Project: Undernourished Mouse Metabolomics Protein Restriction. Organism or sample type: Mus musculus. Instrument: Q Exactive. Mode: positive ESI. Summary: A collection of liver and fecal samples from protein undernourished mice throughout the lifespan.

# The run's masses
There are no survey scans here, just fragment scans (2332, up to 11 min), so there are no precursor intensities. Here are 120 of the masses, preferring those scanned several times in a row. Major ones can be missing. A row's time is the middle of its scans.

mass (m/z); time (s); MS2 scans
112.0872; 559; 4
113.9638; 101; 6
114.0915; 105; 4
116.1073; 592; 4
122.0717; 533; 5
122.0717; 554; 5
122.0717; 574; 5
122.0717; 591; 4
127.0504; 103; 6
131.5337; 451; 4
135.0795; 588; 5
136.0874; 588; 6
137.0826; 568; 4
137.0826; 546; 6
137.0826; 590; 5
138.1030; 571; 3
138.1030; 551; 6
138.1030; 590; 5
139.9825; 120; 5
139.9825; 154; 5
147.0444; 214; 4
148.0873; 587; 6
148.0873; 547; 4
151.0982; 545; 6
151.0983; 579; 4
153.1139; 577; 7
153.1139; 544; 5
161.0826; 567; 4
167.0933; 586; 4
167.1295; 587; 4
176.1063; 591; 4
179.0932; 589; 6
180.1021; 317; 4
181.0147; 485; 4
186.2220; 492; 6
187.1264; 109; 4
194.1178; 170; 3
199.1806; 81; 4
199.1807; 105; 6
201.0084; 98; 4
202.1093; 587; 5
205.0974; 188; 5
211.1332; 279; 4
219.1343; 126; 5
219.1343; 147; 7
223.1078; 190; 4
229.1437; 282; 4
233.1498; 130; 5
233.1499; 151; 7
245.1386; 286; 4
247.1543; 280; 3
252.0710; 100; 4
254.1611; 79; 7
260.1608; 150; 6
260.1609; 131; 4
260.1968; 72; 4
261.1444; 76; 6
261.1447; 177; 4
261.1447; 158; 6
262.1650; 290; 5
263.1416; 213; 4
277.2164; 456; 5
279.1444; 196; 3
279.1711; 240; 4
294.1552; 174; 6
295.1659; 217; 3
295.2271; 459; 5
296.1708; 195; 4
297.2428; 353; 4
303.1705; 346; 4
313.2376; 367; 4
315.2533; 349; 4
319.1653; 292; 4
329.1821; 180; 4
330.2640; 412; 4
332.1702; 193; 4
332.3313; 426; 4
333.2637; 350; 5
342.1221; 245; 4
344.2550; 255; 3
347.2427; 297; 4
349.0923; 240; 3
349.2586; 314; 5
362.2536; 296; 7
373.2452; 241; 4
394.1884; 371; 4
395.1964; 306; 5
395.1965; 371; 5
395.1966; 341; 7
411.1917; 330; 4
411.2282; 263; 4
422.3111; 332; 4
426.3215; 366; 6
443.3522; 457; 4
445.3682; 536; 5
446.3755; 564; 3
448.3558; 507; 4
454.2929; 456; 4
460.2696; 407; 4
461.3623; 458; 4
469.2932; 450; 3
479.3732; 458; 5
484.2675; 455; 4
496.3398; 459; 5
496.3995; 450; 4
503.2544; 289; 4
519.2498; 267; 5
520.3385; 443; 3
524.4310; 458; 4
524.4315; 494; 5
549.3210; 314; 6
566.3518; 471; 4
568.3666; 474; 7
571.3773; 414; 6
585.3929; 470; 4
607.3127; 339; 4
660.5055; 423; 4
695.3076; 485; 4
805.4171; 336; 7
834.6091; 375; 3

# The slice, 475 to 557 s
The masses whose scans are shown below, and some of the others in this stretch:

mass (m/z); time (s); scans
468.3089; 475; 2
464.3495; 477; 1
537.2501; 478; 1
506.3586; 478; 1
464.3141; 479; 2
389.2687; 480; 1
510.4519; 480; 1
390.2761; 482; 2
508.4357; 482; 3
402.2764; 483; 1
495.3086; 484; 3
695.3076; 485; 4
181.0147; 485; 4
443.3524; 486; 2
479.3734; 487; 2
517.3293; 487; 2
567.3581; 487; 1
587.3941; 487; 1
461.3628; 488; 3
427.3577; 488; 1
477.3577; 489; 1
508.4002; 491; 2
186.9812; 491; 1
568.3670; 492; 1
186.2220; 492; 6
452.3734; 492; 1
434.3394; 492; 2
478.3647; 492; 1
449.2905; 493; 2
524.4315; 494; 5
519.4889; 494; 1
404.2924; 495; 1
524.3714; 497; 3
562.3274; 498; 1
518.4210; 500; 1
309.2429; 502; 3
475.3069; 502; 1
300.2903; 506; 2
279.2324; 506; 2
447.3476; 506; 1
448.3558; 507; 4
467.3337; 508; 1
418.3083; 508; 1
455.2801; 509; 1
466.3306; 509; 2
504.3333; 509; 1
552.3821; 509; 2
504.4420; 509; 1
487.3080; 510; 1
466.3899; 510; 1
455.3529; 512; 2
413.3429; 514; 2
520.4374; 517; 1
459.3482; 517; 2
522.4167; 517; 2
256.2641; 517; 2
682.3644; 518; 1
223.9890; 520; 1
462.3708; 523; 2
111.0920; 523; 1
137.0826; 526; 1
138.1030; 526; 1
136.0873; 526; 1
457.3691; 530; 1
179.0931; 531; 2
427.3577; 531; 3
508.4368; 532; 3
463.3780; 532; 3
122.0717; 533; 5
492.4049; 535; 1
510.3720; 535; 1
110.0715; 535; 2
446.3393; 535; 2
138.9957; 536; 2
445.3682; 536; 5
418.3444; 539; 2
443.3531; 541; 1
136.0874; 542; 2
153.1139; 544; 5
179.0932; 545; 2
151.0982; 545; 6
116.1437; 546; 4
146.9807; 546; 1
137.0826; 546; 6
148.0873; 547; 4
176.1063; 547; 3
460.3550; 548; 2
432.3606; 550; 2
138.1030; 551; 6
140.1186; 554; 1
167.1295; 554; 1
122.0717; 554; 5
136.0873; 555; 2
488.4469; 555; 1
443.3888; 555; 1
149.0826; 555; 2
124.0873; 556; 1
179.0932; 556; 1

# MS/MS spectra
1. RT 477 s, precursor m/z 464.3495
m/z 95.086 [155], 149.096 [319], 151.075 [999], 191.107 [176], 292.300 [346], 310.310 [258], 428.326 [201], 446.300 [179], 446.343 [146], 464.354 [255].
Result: Best ion formula, uncertain: C24H51NO5P+. Another ion of the same compound would help confirm this.
Assigned peaks:
- 95.086 C7H11+
- 149.096 C10H13O+
- 151.075 C9H11O2+
- 191.107 C12H15O2+
- 292.300 C20H38N+
- 310.310 C20H40NO+ (loss of C4H11O4P)
- 464.354 C24H51NO5P+ precursor

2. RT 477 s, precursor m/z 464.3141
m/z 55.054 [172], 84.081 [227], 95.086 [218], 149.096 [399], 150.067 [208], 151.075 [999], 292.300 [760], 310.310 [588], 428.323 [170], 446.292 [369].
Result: Likely the lipid LPE O-18:2 (C23H46NO6P, [M+H]+).
Assigned peaks:
- 55.054 C4H7+
- 84.081 C5H10N+
- 95.086 C7H11+
- 149.096 C10H13O+
- 151.075 C9H11O2+
- 292.300 C20H38N+ (loss of C3H9O6P)
- 310.310 C20H40NO+ (loss of C3H7O5P)

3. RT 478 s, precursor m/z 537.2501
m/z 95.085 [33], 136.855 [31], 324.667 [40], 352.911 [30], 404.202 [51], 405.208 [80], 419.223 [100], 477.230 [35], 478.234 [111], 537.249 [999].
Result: Best ion formula, uncertain: C32H33N4O4+.
Possible structures for C32H32N4O4 [M+H]+ (probability):
- C=Cc1c(C)c2cc3nc(cc4nc(cc5cc(C)c(cc1[nH]2)[nH]5)C(C)=C4CCC(=O)O)C(CCC(=O)O)=C3C: 0.21
- C=Cc1c(C)c2cc3cc(C)c(cc4nc(cc5nc(cc1[nH]2)C(C)=C5CCC(=O)O)C(CCC(=O)O)=C4C)[nH]3: 0.18
- C=Cc1c(C)c2cc3nc(cc4[nH]c(cc5nc(cc1[nH]2)C(C)=C5CC)c(C)c4C(=O)O)C(CCC(=O)O)=C3C: 0.11
- C=Cc1c2cc(C)c(cc3nc(cc4nc(cc5cc(C)c1[nH]5)C(C)=C4CCC(=O)O)C(CCC(=O)O)=C3C)[nH]2: 0.10
- something else: 0.40
Assigned peaks:
- 95.085 C7H11+
- 404.202 C29H26NO+ (loss of C3H7N3O3)
- 405.208 C27H25N4+ (loss of C5H8O4)
- 537.249 C32H33N4O4+ precursor

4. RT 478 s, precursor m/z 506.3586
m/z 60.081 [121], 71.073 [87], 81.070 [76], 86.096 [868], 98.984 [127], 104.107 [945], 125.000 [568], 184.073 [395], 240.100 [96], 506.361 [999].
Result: C26H53NO6P+; most likely C26H52NO6P as [M+H]+. No structure assigned. Class: Glycerophospholipids.
Assigned peaks:
- 60.081 C3H10N+
- 81.070 C6H9+
- 86.096 C5H12N+
- 98.984 H4O4P+
- 104.107 C5H14NO+
- 125.000 C2H6O4P+
- 184.073 C5H15NO4P+
- 240.100 C8H19NO5P+
- 506.361 C26H53NO6P+ precursor

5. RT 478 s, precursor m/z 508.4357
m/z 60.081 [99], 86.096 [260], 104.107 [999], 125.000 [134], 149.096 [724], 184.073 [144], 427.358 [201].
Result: Best ion formula, uncertain: C31H58NO4+. Class: Prenol lipids. A better scan would help confirm this.
Assigned peaks:
- 149.096 C10H13O+
- 427.358 C29H47O2+

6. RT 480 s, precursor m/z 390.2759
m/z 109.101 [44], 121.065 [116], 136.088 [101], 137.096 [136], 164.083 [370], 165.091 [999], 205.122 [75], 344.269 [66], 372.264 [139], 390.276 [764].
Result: C22H36N3O3+ fits the precursor's mass; [M+H]+ of C22H35N3O3. Structure not assigned.
Assigned peaks:
- 109.101 C8H13+
- 121.065 C8H9O+
- 136.088 C9H12O+•
- 137.096 C9H13O+
- 164.083 C10H12O2+•
- 165.091 C10H13O2+
- 205.122 C13H17O2+ (loss of C9H19N3O)
- 344.269 C21H34N3O+ (loss of CH2O2)
- 372.264 C22H34N3O2+ (loss of H2O)
- 390.276 C22H36N3O3+ precursor

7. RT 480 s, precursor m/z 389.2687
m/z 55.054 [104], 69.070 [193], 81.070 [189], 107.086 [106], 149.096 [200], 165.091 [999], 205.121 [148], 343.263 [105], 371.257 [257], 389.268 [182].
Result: Composition C24H37O4+; not identified further.
Assigned peaks:
- 55.054 C4H7+
- 69.070 C5H9+
- 81.070 C6H9+
- 107.086 C8H11+
- 149.096 C10H13O+
- 165.091 C10H13O2+
- 205.121 C13H17O2+ (loss of C11H20O2)
- 343.263 C23H35O2+ (loss of CH2O2)
- 371.257 C24H35O3+ (loss of H2O)
- 389.268 C24H37O4+ precursor

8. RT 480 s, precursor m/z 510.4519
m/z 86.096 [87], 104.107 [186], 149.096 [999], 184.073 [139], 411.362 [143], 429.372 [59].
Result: Best ion formula, uncertain: C31H60NO4+. The call may need more than this one scan.
Assigned peaks:
- 86.096 C5H12N+
- 104.107 C5H14NO+
- 149.096 C10H13O+
- 411.362 C29H47O+
- 429.372 C29H49O2+

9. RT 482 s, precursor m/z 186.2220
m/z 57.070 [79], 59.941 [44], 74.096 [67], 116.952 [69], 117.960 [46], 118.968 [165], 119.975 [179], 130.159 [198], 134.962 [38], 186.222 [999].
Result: Composition C12H28N+; not identified further.

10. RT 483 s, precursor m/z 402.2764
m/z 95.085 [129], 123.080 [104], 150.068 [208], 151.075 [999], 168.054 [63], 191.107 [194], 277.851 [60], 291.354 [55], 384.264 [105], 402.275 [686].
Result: Neutral losses: H2O to 384.264. By mass alone: 123.080 C8H11O+, 95.085 C7H11+. Ranked ion formulas (unconfirmed): C21H41NO4P+ 0.45; C23H36N3O3+ 0.13.

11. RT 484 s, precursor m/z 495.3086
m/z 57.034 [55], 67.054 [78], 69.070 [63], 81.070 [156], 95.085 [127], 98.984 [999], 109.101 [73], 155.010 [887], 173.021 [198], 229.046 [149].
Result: C24H48O8P+; most likely C24H47O8P as [M+H]+. No structure assigned. Class: Glycerophospholipids.
Assigned peaks:
- 57.034 C3H5O+
- 67.054 C5H7+
- 69.070 C5H9+
- 81.070 C6H9+
- 95.085 C7H11+
- 98.984 H4O4P+
- 109.101 C8H13+
- 155.010 C3H8O5P+
- 173.021 C3H10O6P+
- 229.046 C6H14O7P+

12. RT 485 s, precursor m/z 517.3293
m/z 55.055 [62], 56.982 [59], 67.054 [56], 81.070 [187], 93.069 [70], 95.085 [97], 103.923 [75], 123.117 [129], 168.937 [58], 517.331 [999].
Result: A weak lead: PA O-24:3, C27H49O7P, [M+H]+. A better scan would help confirm this.
Assigned peaks:
- 55.055 C4H7+
- 67.054 C5H7+
- 81.070 C6H9+
- 93.069 C7H9+
- 95.085 C7H11+
- 123.117 C9H15+
- 517.331 C27H50O7P+ precursor

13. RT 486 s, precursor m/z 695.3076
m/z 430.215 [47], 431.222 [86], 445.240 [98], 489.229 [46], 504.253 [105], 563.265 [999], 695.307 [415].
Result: Best ion formula, uncertain: C39H43N4O8+.
Possible structures for C39H42N4O8 [M+H]+ (probability):
- C=Cc1c(C)c2cc3[nH]c(cc4nc(cc5nc(cc1[nH]2)C(C)=C5CCC(=O)OC1OC(CO)C(O)C1O)C(CCC(=O)O)=C4C)c(C)c3C=C: 0.25
- C=CC1=C(C)C2=CC3=NC(=CC4=NC(=CC5=NC(=CC1=N2)C(C)=C5CC)C(C)=C4CCC(=O)O)C(CCC(=O)OC1OCC(O)C(O)C1O)=C3C (in silico): 0.04
- something else: 0.71
Assigned peaks:
- 445.240 C30H29N4+
- 504.253 C34H34NO3+ (loss of C5H9N3O5)
- 563.265 C34H35N4O4+ (loss of C5H8O4)
- 695.307 C39H43N4O8+ precursor

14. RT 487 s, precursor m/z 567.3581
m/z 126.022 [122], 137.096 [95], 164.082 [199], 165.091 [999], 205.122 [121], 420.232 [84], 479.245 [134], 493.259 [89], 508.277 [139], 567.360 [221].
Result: By mass alone: 165.091 C10H13O2+, 137.096 C9H13O+.

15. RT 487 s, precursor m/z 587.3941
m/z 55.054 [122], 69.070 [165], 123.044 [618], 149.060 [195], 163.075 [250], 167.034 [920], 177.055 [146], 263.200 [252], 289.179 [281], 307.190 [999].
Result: Tentatively Integracin B, CCCC(O)CCCCCCCc1cc(O)cc(O)c1C(=O)OC(CCC)CCCCCCCc1cc(O)cc(O)c1 or a related isomer (C35H54O7, [M+H]+). Class: Benzene and substituted derivatives.
Assigned peaks:
- 55.054 C4H7+
- 69.070 C5H9+
- 123.044 C7H7O2+
- 149.060 C9H9O2+
- 163.075 C10H11O2+
- 167.034 C8H7O4+
- 177.055 C10H9O3+
- 263.200 C17H27O2+
- 289.179 C18H25O3+
- 307.190 C18H27O4+

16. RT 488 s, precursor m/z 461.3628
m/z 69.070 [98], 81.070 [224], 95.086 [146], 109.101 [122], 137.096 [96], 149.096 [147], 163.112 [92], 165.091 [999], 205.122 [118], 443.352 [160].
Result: Composition C29H49O4+; not identified further. Class: Prenol lipids.
Assigned peaks:
- 69.070 C5H9+
- 81.070 C6H9+
- 95.086 C7H11+
- 109.101 C8H13+
- 137.096 C9H13O+
- 149.096 C10H13O+
- 163.112 C11H15O+
- 165.091 C10H13O2+
- 205.122 C13H17O2+
- 443.352 C29H47O3+ (loss of H2O)

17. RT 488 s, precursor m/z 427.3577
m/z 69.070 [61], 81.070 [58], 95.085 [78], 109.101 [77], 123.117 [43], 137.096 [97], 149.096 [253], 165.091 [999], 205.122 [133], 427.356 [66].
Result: Composition C29H47O2+; not identified further. Class: Prenol lipids.
Assigned peaks:
- 69.070 C5H9+
- 81.070 C6H9+
- 95.085 C7H11+
- 109.101 C8H13+
- 123.117 C9H15+
- 137.096 C9H13O+
- 149.096 C10H13O+
- 165.091 C10H13O2+
- 205.122 C13H17O2+
- 427.356 C29H47O2+ precursor

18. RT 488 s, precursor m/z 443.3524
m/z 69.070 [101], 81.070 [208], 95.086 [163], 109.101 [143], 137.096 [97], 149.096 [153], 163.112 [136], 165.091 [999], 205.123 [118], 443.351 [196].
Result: Composition C29H47O3+; not identified further. Class: Prenol lipids.
Assigned peaks:
- 69.070 C5H9+
- 81.070 C6H9+
- 95.086 C7H11+
- 109.101 C8H13+
- 137.096 C9H13O+
- 149.096 C10H13O+
- 163.112 C11H15O+
- 165.091 C10H13O2+
- 205.123 C13H17O2+
- 443.351 C29H47O3+ precursor

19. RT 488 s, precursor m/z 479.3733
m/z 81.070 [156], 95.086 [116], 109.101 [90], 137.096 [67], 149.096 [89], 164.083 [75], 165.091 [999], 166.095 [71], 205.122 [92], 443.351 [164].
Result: Tentatively Cc1c(C)c2c(c(C)c1O)CCC(C)(CCCC(C)CCCC(C)(O)CCC(O)C(C)(C)O)O2 or a related isomer (C29H50O5, [M+H]+). Class: Prenol lipids.
Possible structures for C29H50O5 [M+H]+ (probability):
- Cc1c(C)c2c(c(C)c1O)CCC(C)(CCCC(C)CCCC(C)(O)CCC(O)C(C)(C)O)O2: 0.12
- CCC(O)C(O)CCC(C)(O)CCCC(C)CCCC1(C)CCc2c(C)c(O)c(C)c(C)c2O1: 0.06
- Cc1c(C)c2c(c(C)c1O)CCC(C)(CCCC(CO)CCCC(CO)CCCC(C)CO)O2: 0.04
- something else: 0.78
Assigned peaks:
- 81.070 C6H9+
- 95.086 C7H11+
- 109.101 C8H13+
- 137.096 C9H13O+
- 149.096 C10H13O+
- 165.091 C10H13O2+
- 205.122 C13H17O2+
- 443.351 C29H47O3+ (loss of 2 H2O)

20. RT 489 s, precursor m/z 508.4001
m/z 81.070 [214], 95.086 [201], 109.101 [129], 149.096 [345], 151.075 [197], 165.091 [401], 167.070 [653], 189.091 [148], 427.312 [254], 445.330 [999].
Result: Best ion formula, uncertain: C30H54NO5+. A better scan would help confirm this.
Assigned peaks:
- 81.070 C6H9+
- 95.086 C7H11+
- 109.101 C8H13+
- 149.096 C10H13O+
- 151.075 C9H11O2+
- 165.091 C10H13O2+
- 167.070 C9H11O3+
- 189.091 C12H13O2+
- 445.330 C28H45O4+

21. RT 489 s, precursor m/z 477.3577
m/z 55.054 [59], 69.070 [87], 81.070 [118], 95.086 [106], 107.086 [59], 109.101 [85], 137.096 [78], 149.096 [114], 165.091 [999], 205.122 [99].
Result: Composition C29H49O5+; not identified further. Class: Prenol lipids.
Assigned peaks:
- 55.054 C4H7+
- 69.070 C5H9+
- 81.070 C6H9+
- 95.086 C7H11+
- 107.086 C8H11+
- 109.101 C8H13+
- 137.096 C9H13O+
- 149.096 C10H13O+
- 165.091 C10H13O2+
- 205.122 C13H17O2+

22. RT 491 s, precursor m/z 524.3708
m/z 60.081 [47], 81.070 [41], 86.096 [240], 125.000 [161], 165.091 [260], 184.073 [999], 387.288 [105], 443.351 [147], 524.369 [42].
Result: Lipid: LPC 18:0 (C26H54NO7P, [M+H]+).
Assigned peaks:
- 60.081 C3H10N+
- 81.070 C6H9+
- 86.096 C5H12N+
- 125.000 C2H6O4P+
- 165.091 C10H13O2+
- 184.073 C5H15NO4P+
- 387.288 C25H39O3+
- 524.369 C26H55NO7P+ precursor

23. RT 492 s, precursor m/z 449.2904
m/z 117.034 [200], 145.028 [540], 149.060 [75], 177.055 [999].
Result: C26H41O6+; most likely C26H40O6 as [M+H]+. No structure assigned. Class: Cinnamic acids and derivatives.
Possible structures for C26H40O6 [M+H]+ (probability):
- 16-feruloyloxypalmitic acid, COc1cc(C=CC(=O)OCCCCCCCCCCCCCCCC(=O)O)ccc1O: 0.48
- COC(=O)CCCCCCCCCCCCCCOC(=O)C=Cc1ccc(O)c(OC)c1 (in silico): 0.03
- something else: 0.49
Assigned peaks:
- 117.034 C8H5O+
- 145.028 C9H5O2+
- 149.060 C9H9O2+
- 177.055 C10H9O3+

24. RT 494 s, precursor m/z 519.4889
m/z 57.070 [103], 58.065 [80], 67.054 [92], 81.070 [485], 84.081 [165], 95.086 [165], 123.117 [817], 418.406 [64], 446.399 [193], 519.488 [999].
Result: C33H63N2O2+; most likely C33H62N2O2 as [M+H]+. No structure assigned.
Possible structures for C33H62N2O2 [M+H]+ (probability):
- CCCCCCCCCCCCCCCCCCCCC1CC(=O)N(C2CC(C)(C)NC(C)(C)C2)C1=O (in silico): 0.19
- CCCCCCCCCCC1(CCCCCCCCCC)CC(=O)N(C2CC(C)(C)NC(C)(C)C2)C1=O: 0.05
- something else: 0.76
Assigned peaks:
- 57.070 C4H9+
- 58.065 C3H8N+
- 67.054 C5H7+
- 81.070 C6H9+
- 84.081 C5H10N+
- 95.086 C7H11+
- 123.117 C9H15+
- 446.399 C29H52NO2+ (loss of C4H11N)
- 519.488 C33H63N2O2+ precursor

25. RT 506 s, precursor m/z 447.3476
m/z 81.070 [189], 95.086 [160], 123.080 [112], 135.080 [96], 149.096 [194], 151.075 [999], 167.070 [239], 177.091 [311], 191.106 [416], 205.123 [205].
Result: Composition C28H47O4+; not identified further. Class: Prenol lipids.
Assigned peaks:
- 81.070 C6H9+
- 95.086 C7H11+
- 123.080 C8H11O+
- 135.080 C9H11O+
- 149.096 C10H13O+
- 151.075 C9H11O2+
- 167.070 C9H11O3+
- 177.091 C11H13O2+
- 191.106 C12H15O2+
- 205.123 C13H17O2+

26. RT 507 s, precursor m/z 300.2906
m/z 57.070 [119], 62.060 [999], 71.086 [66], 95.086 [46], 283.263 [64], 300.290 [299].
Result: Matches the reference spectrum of Palmitoylethanolamide. Formula C18H37NO2, ion [M+H]+, structure CCCCCCCCCCCCCCCC(=O)NCCO. Chain, branch and double-bond positions are not determined. Compound class: Organic acids and derivatives / Carboximidic acids and derivatives.
Assigned peaks:
- 57.070 C4H9+
- 62.060 C2H8NO+
- 71.086 C5H11+
- 95.086 C7H11+
- 283.263 C18H35O2+ (loss of NH3)
- 300.290 C18H38NO2+ precursor

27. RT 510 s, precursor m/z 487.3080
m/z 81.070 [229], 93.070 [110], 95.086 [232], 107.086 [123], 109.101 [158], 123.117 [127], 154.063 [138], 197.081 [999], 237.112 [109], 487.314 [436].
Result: Composition C29H43O6+; not identified further. Class: Prenol lipids.
Assigned peaks:
- 81.070 C6H9+
- 93.070 C7H9+
- 95.086 C7H11+
- 107.086 C8H11+
- 109.101 C8H13+
- 123.117 C9H15+
- 154.063 C8H10O3+•
- 197.081 C10H13O4+
- 237.112 C13H17O4+

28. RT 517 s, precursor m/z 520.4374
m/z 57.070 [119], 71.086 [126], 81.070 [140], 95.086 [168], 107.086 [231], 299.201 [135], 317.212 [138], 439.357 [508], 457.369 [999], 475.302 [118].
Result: C32H58NO4+; most likely C32H54O4 as [M+NH4]+. No structure assigned.
Possible structures for C32H54O4 [M+NH4]+ (probability):
- diethyl 3,5-didecylbenzene-1,2-dicarboxylate, CCCCCCCCCCc1cc(CCCCCCCCCC)c(C(=O)OCC)c(C(=O)OCC)c1: 0.14
- something else: 0.86
Assigned peaks:
- 57.070 C4H9+
- 71.086 C5H11+
- 81.070 C6H9+
- 95.086 C7H11+
- 107.086 C8H11+
- 439.357 C30H47O2+
- 457.369 C30H49O3+

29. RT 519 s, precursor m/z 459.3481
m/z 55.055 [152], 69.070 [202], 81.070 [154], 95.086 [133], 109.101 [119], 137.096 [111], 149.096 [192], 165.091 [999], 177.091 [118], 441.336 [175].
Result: Composition C29H47O4+; not identified further. Class: Prenol lipids.
Assigned peaks:
- 55.055 C4H7+
- 69.070 C5H9+
- 81.070 C6H9+
- 95.086 C7H11+
- 109.101 C8H13+
- 137.096 C9H13O+
- 149.096 C10H13O+
- 165.091 C10H13O2+
- 177.091 C11H13O2+
- 441.336 C29H45O3+ (loss of H2O)

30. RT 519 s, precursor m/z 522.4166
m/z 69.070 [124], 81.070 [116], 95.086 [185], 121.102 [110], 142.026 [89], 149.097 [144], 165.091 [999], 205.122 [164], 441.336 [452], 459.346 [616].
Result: C31H56NO5+; most likely C31H52O5 as [M+NH4]+. No structure assigned. Class: Prenol lipids.
Assigned peaks:
- 69.070 C5H9+
- 81.070 C6H9+
- 95.086 C7H11+
- 121.102 C9H13+
- 149.097 C10H13O+
- 165.091 C10H13O2+
- 205.122 C13H17O2+
- 441.336 C29H45O3+
- 459.346 C29H47O4+

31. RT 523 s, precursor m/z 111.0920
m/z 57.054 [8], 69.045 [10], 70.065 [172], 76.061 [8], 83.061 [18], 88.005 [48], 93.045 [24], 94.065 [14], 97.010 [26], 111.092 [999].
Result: Composition C6H11N2+; not identified further.
Assigned peaks:
- 69.045 C3H5N2+ (loss of C3H6)
- 70.065 C4H8N+ (loss of C2H3N)
- 83.061 C4H7N2+ (loss of C2H4)
- 94.065 C6H8N+ (loss of NH3)
- 111.092 C6H11N2+ precursor

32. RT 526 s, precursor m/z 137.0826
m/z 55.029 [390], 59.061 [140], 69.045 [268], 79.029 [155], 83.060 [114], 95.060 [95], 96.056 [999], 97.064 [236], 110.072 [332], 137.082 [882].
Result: Composition C6H9N4+; not identified further.
Assigned peaks:
- 55.029 C2H3N2+ (loss of C4H6N2)
- 59.061 C2H7N2+ (loss of C4H2N2)
- 69.045 C3H5N2+ (loss of C3H4N2)
- 79.029 C4H3N2+ (loss of C2H6N2)
- 83.060 C4H7N2+ (loss of C2H2N2)
- 95.060 C5H7N2+ (loss of CH2N2)
- 96.056 C4H6N3+ (loss of C2H3N)
- 110.072 C5H8N3+ (loss of HCN)
- 137.082 C6H9N4+ precursor

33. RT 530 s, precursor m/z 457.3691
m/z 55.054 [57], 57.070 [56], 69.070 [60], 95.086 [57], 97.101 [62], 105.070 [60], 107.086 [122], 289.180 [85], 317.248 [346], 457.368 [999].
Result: Composition C30H49O3+; not identified further.
Assigned peaks:
- 55.054 C4H7+
- 57.070 C4H9+
- 69.070 C5H9+
- 95.086 C7H11+
- 97.101 C7H13+
- 105.070 C8H9+
- 107.086 C8H11+
- 289.180 C18H25O3+ (loss of C12H24)
- 317.248 C21H33O2+ (loss of C9H16O)
- 457.368 C30H49O3+ precursor

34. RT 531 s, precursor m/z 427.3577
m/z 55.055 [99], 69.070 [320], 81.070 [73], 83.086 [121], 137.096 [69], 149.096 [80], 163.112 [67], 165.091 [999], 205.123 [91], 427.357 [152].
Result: Composition C29H47O2+; not identified further. Class: Prenol lipids.
Assigned peaks:
- 55.055 C4H7+
- 69.070 C5H9+
- 81.070 C6H9+
- 83.086 C6H11+
- 137.096 C9H13O+
- 149.096 C10H13O+
- 163.112 C11H15O+
- 165.091 C10H13O2+
- 205.123 C13H17O2+
- 427.357 C29H47O2+ precursor

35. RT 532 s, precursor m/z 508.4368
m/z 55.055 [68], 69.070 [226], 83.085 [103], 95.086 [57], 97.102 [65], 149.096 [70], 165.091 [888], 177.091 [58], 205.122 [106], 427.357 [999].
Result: Composition C31H58NO4+; not identified further. Class: Prenol lipids.
Assigned peaks:
- 55.055 C4H7+
- 69.070 C5H9+
- 83.085 C6H11+
- 95.086 C7H11+
- 97.102 C7H13+
- 149.096 C10H13O+
- 165.091 C10H13O2+
- 177.091 C11H13O2+
- 205.122 C13H17O2+
- 427.357 C29H47O2+

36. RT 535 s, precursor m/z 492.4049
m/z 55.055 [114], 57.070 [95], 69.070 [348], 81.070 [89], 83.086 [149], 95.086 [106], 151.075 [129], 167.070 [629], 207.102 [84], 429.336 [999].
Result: C30H54NO4+; most likely C30H50O4 as [M+NH4]+. No structure assigned.
Assigned peaks:
- 55.055 C4H7+
- 57.070 C4H9+
- 69.070 C5H9+
- 81.070 C6H9+
- 83.086 C6H11+
- 95.086 C7H11+
- 151.075 C9H11O2+
- 167.070 C9H11O3+
- 207.102 C12H15O3+
- 429.336 C28H45O3+

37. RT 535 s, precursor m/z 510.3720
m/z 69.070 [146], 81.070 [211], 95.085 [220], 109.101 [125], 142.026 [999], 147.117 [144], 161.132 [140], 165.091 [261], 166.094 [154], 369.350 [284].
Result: Level 3: C29H52NO4P | [M+H]+ | CC(C)CCCC(C)C1CCC2C3CC=C4CC(OP(=O)(O)OCCN)CCC4(C)C3CCC12C or isomer.
Assigned peaks:
- 69.070 C5H9+
- 81.070 C6H9+
- 95.085 C7H11+
- 109.101 C8H13+
- 142.026 C2H9NO4P+
- 147.117 C11H15+
- 161.132 C12H17+

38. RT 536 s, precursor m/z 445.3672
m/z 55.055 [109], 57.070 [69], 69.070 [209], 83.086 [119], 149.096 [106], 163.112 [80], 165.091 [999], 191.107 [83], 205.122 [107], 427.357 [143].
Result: Composition C29H49O3+; not identified further. Class: Prenol lipids.
Assigned peaks:
- 55.055 C4H7+
- 57.070 C4H9+
- 69.070 C5H9+
- 83.086 C6H11+
- 149.096 C10H13O+
- 163.112 C11H15O+
- 165.091 C10H13O2+
- 191.107 C12H15O2+
- 205.122 C13H17O2+
- 427.357 C29H47O2+ (loss of H2O)

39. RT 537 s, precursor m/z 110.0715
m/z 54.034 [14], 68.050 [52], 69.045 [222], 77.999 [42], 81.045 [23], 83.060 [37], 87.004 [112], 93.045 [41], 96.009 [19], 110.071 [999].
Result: Composition C5H8N3+; not identified further.
Assigned peaks:
- 54.034 C3H4N+ (loss of C2H4N2)
- 68.050 C4H6N+ (loss of CH2N2)
- 69.045 C3H5N2+ (loss of C2H3N)
- 81.045 C4H5N2+ (loss of CH3N)
- 83.060 C4H7N2+ (loss of HCN)
- 93.045 C5H5N2+ (loss of NH3)
- 110.071 C5H8N3+ precursor

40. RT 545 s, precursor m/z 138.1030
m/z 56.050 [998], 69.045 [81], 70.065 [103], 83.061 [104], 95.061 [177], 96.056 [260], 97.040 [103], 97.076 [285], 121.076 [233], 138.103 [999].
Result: Composition C7H12N3+; not identified further.
Assigned peaks:
- 56.050 C3H6N+ (loss of C4H6N2)
- 69.045 C3H5N2+ (loss of C4H7N)
- 70.065 C4H8N+ (loss of C3H4N2)
- 83.061 C4H7N2+ (loss of C3H5N)
- 95.061 C5H7N2+ (loss of C2H5N)
- 96.056 C4H6N3+ (loss of C3H6)
- 97.076 C5H9N2+ (loss of C2H3N)
- 121.076 C7H9N2+ (loss of NH3)
- 138.103 C7H12N3+ precursor

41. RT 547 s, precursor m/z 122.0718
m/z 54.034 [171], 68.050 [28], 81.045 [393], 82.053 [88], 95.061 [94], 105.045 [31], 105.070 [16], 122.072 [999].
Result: Composition C6H8N3+; not identified further.
Assigned peaks:
- 54.034 C3H4N+ (loss of C3H4N2)
- 68.050 C4H6N+ (loss of C2H2N2)
- 81.045 C4H5N2+ (loss of C2H3N)
- 95.061 C5H7N2+ (loss of HCN)
- 105.045 C6H5N2+ (loss of NH3)
- 122.072 C6H8N3+ precursor

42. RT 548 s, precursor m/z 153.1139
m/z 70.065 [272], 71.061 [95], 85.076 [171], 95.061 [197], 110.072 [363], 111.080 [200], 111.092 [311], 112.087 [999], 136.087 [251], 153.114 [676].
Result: Composition C7H13N4+; not identified further.
Assigned peaks:
- 70.065 C4H8N+ (loss of C3H5N3)
- 71.061 C3H7N2+ (loss of C4H6N2)
- 85.076 C4H9N2+ (loss of C3H4N2)
- 95.061 C5H7N2+ (loss of C2H6N2)
- 110.072 C5H8N3+ (loss of C2H5N)
- 111.092 C6H11N2+ (loss of CH2N2)
- 112.087 C5H10N3+ (loss of C2H3N)
- 136.087 C7H10N3+ (loss of NH3)
- 153.114 C7H13N4+ precursor

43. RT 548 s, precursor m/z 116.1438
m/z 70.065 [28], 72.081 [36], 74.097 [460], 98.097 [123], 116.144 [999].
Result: C7H18N+; most likely C7H17N as [M+H]+. No structure assigned. Class: Organonitrogen compounds.
Possible structures for C7H17N [M+H]+ (probability):
- N,N-diethylpropan-2-amine, CCN(CC)C(C)C: 0.10
- CCCN(CC)CC: 0.06
- something else: 0.84
Assigned peaks:
- 72.081 C4H10N+ (loss of C3H8)
- 74.097 C4H12N+ (loss of C3H6)
- 116.144 C7H18N+ precursor

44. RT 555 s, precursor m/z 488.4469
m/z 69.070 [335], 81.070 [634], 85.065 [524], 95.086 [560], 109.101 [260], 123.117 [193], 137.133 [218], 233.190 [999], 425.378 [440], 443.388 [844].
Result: Best ion formula, uncertain: C32H58NO2+.
Assigned peaks:
- 69.070 C5H9+
- 81.070 C6H9+
- 85.065 C5H9O+
- 95.086 C7H11+
- 109.101 C8H13+
- 123.117 C9H15+
- 137.133 C10H17+
- 233.190 C16H25O+
- 425.378 C30H49O+
- 443.388 C30H51O2+ (loss of C2H7N)

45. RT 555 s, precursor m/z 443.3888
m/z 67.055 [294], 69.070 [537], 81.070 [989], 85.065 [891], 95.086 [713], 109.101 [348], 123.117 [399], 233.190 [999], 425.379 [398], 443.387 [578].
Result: Composition C30H51O2+; not identified further.
Assigned peaks:
- 67.055 C5H7+
- 69.070 C5H9+
- 81.070 C6H9+
- 85.065 C5H9O+
- 95.086 C7H11+
- 109.101 C8H13+
- 123.117 C9H15+
- 233.190 C16H25O+
- 425.379 C30H49O+ (loss of H2O)
- 443.387 C30H51O2+ precursor

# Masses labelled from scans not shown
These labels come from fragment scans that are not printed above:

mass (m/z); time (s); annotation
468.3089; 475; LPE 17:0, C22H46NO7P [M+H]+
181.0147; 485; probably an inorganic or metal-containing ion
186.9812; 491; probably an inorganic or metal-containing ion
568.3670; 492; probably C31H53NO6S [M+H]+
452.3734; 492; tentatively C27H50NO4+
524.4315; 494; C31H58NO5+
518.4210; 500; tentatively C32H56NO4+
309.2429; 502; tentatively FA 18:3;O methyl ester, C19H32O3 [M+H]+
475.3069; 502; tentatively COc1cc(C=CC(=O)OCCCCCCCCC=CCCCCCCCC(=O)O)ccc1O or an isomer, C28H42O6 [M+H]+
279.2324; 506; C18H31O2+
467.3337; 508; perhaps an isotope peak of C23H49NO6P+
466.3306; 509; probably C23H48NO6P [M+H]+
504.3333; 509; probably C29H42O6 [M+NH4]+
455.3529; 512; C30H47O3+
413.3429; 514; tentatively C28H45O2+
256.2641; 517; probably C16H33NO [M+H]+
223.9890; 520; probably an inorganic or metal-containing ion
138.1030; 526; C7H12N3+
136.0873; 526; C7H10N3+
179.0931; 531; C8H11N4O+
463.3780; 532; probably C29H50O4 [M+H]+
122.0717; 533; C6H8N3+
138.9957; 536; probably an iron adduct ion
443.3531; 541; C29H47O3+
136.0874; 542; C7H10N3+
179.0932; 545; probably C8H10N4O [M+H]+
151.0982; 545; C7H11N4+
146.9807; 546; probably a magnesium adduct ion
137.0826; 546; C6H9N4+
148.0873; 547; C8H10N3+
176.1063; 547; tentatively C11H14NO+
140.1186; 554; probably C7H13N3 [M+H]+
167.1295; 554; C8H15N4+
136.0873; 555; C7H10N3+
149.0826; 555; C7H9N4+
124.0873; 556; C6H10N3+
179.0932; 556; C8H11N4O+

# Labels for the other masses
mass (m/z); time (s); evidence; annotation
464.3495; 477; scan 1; tentatively C24H51NO5P+
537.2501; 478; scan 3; tentatively C32H33N4O4+
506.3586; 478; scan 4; probably C26H52NO6P [M+H]+
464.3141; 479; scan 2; likely LPE O-18:2, C23H46NO6P [M+H]+
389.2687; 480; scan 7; C24H37O4+
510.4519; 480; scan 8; tentatively C31H60NO4+
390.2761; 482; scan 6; probably C22H35N3O3 [M+H]+
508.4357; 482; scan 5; tentatively C31H58NO4+
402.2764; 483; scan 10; not assigned
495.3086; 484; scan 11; probably C24H47O8P [M+H]+
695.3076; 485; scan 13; tentatively C39H43N4O8+
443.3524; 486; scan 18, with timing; probably [M+H-2H2O]+ of the molecule that gives 479.3734 (C29H50O5)
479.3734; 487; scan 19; tentatively Cc1c(C)c2c(c(C)c1O)CCC(C)(CCCC(C)CCCC(C)(O)CCC(O)C(C)(C)O)O2 or an isomer, C29H50O5 [M+H]+
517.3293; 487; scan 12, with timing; tentatively PA O-24:3, C27H49O7P [M+H]+, though it may just be [M+K]+ of the molecule that gives 479.3734 (C29H50O5)
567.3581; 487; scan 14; not assigned
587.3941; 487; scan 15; tentatively Integracin B or an isomer, C35H54O7 [M+H]+
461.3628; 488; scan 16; C29H49O4+
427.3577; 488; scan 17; C29H47O2+
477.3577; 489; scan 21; C29H49O5+
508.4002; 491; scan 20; tentatively C30H54NO5+
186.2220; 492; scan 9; probably C12H28N+
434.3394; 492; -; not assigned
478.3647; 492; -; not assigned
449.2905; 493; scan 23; probably C26H40O6 [M+H]+
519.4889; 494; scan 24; probably C33H62N2O2 [M+H]+
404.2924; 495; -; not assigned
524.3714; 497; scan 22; LPC 18:0, C26H54NO7P [M+H]+
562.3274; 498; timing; probably [M+K]+ of the molecule that gives 524.3714 (LPC 18:0)
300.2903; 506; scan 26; putatively Palmitoylethanolamide or an isomer, C18H37NO2 [M+H]+
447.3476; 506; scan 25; C28H47O4+
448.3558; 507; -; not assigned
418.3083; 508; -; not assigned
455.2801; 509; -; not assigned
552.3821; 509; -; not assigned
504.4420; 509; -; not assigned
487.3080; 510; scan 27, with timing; probably [M+H]+ of the molecule that gives 504.3333 (C29H42O6)
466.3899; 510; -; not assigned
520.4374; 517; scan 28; probably C32H54O4 [M+NH4]+
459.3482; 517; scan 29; C29H47O4+
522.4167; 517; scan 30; probably C31H52O5 [M+NH4]+
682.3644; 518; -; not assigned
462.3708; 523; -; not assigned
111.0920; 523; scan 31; C6H11N2+
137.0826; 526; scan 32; C6H9N4+
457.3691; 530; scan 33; C30H49O3+
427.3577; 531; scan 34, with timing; probably [M+H-2H2O]+ of the molecule that gives 463.3780 (C29H50O4)
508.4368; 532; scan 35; C31H58NO4+
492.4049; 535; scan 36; probably C30H50O4 [M+NH4]+
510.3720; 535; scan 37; tentatively CC(C)CCCC(C)C1CCC2C3CC=C4CC(OP(=O)(O)OCCN)CCC4(C)C3CCC12C or an isomer, C29H52NO4P [M+H]+
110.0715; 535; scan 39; C5H8N3+
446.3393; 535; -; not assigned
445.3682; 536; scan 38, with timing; probably [M+H-H2O]+ of the molecule that gives 463.3780 (C29H50O4)
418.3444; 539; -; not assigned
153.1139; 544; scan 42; C7H13N4+
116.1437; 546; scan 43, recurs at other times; probably C7H17N [M+H]+ (perhaps background, or a peak's tail)
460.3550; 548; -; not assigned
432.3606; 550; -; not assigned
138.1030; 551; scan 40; C7H12N3+
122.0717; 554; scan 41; C6H8N3+
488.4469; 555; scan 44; tentatively C32H58NO2+
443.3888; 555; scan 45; C30H51O2+

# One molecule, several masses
- At 487 s, 2 masses probably come from one molecule, tentatively Cc1c(C)c2c(c(C)c1O)CCC(C)(CCCC(C)CCCC(C)(O)CCC(O)C(C)(C)O)O2 or an isomer (C29H50O5): 479.3734 [M+H]+ and 443.3524 [M+H-2H2O]+.
- At 497 s, 2 masses probably come from one molecule, LPC 18:0 (C26H54NO7P): 524.3714 [M+H]+ and 562.3274 [M+K]+.
- At 509 s, 2 masses probably come from one molecule, C29H42O6: 504.3333 [M+NH4]+ and 487.3080 [M+H]+.
- At 532 s, 3 masses probably come from one molecule, C29H50O4: 463.3780 [M+H]+, 445.3682 [M+H-H2O]+ and 427.3577 [M+H-2H2O]+.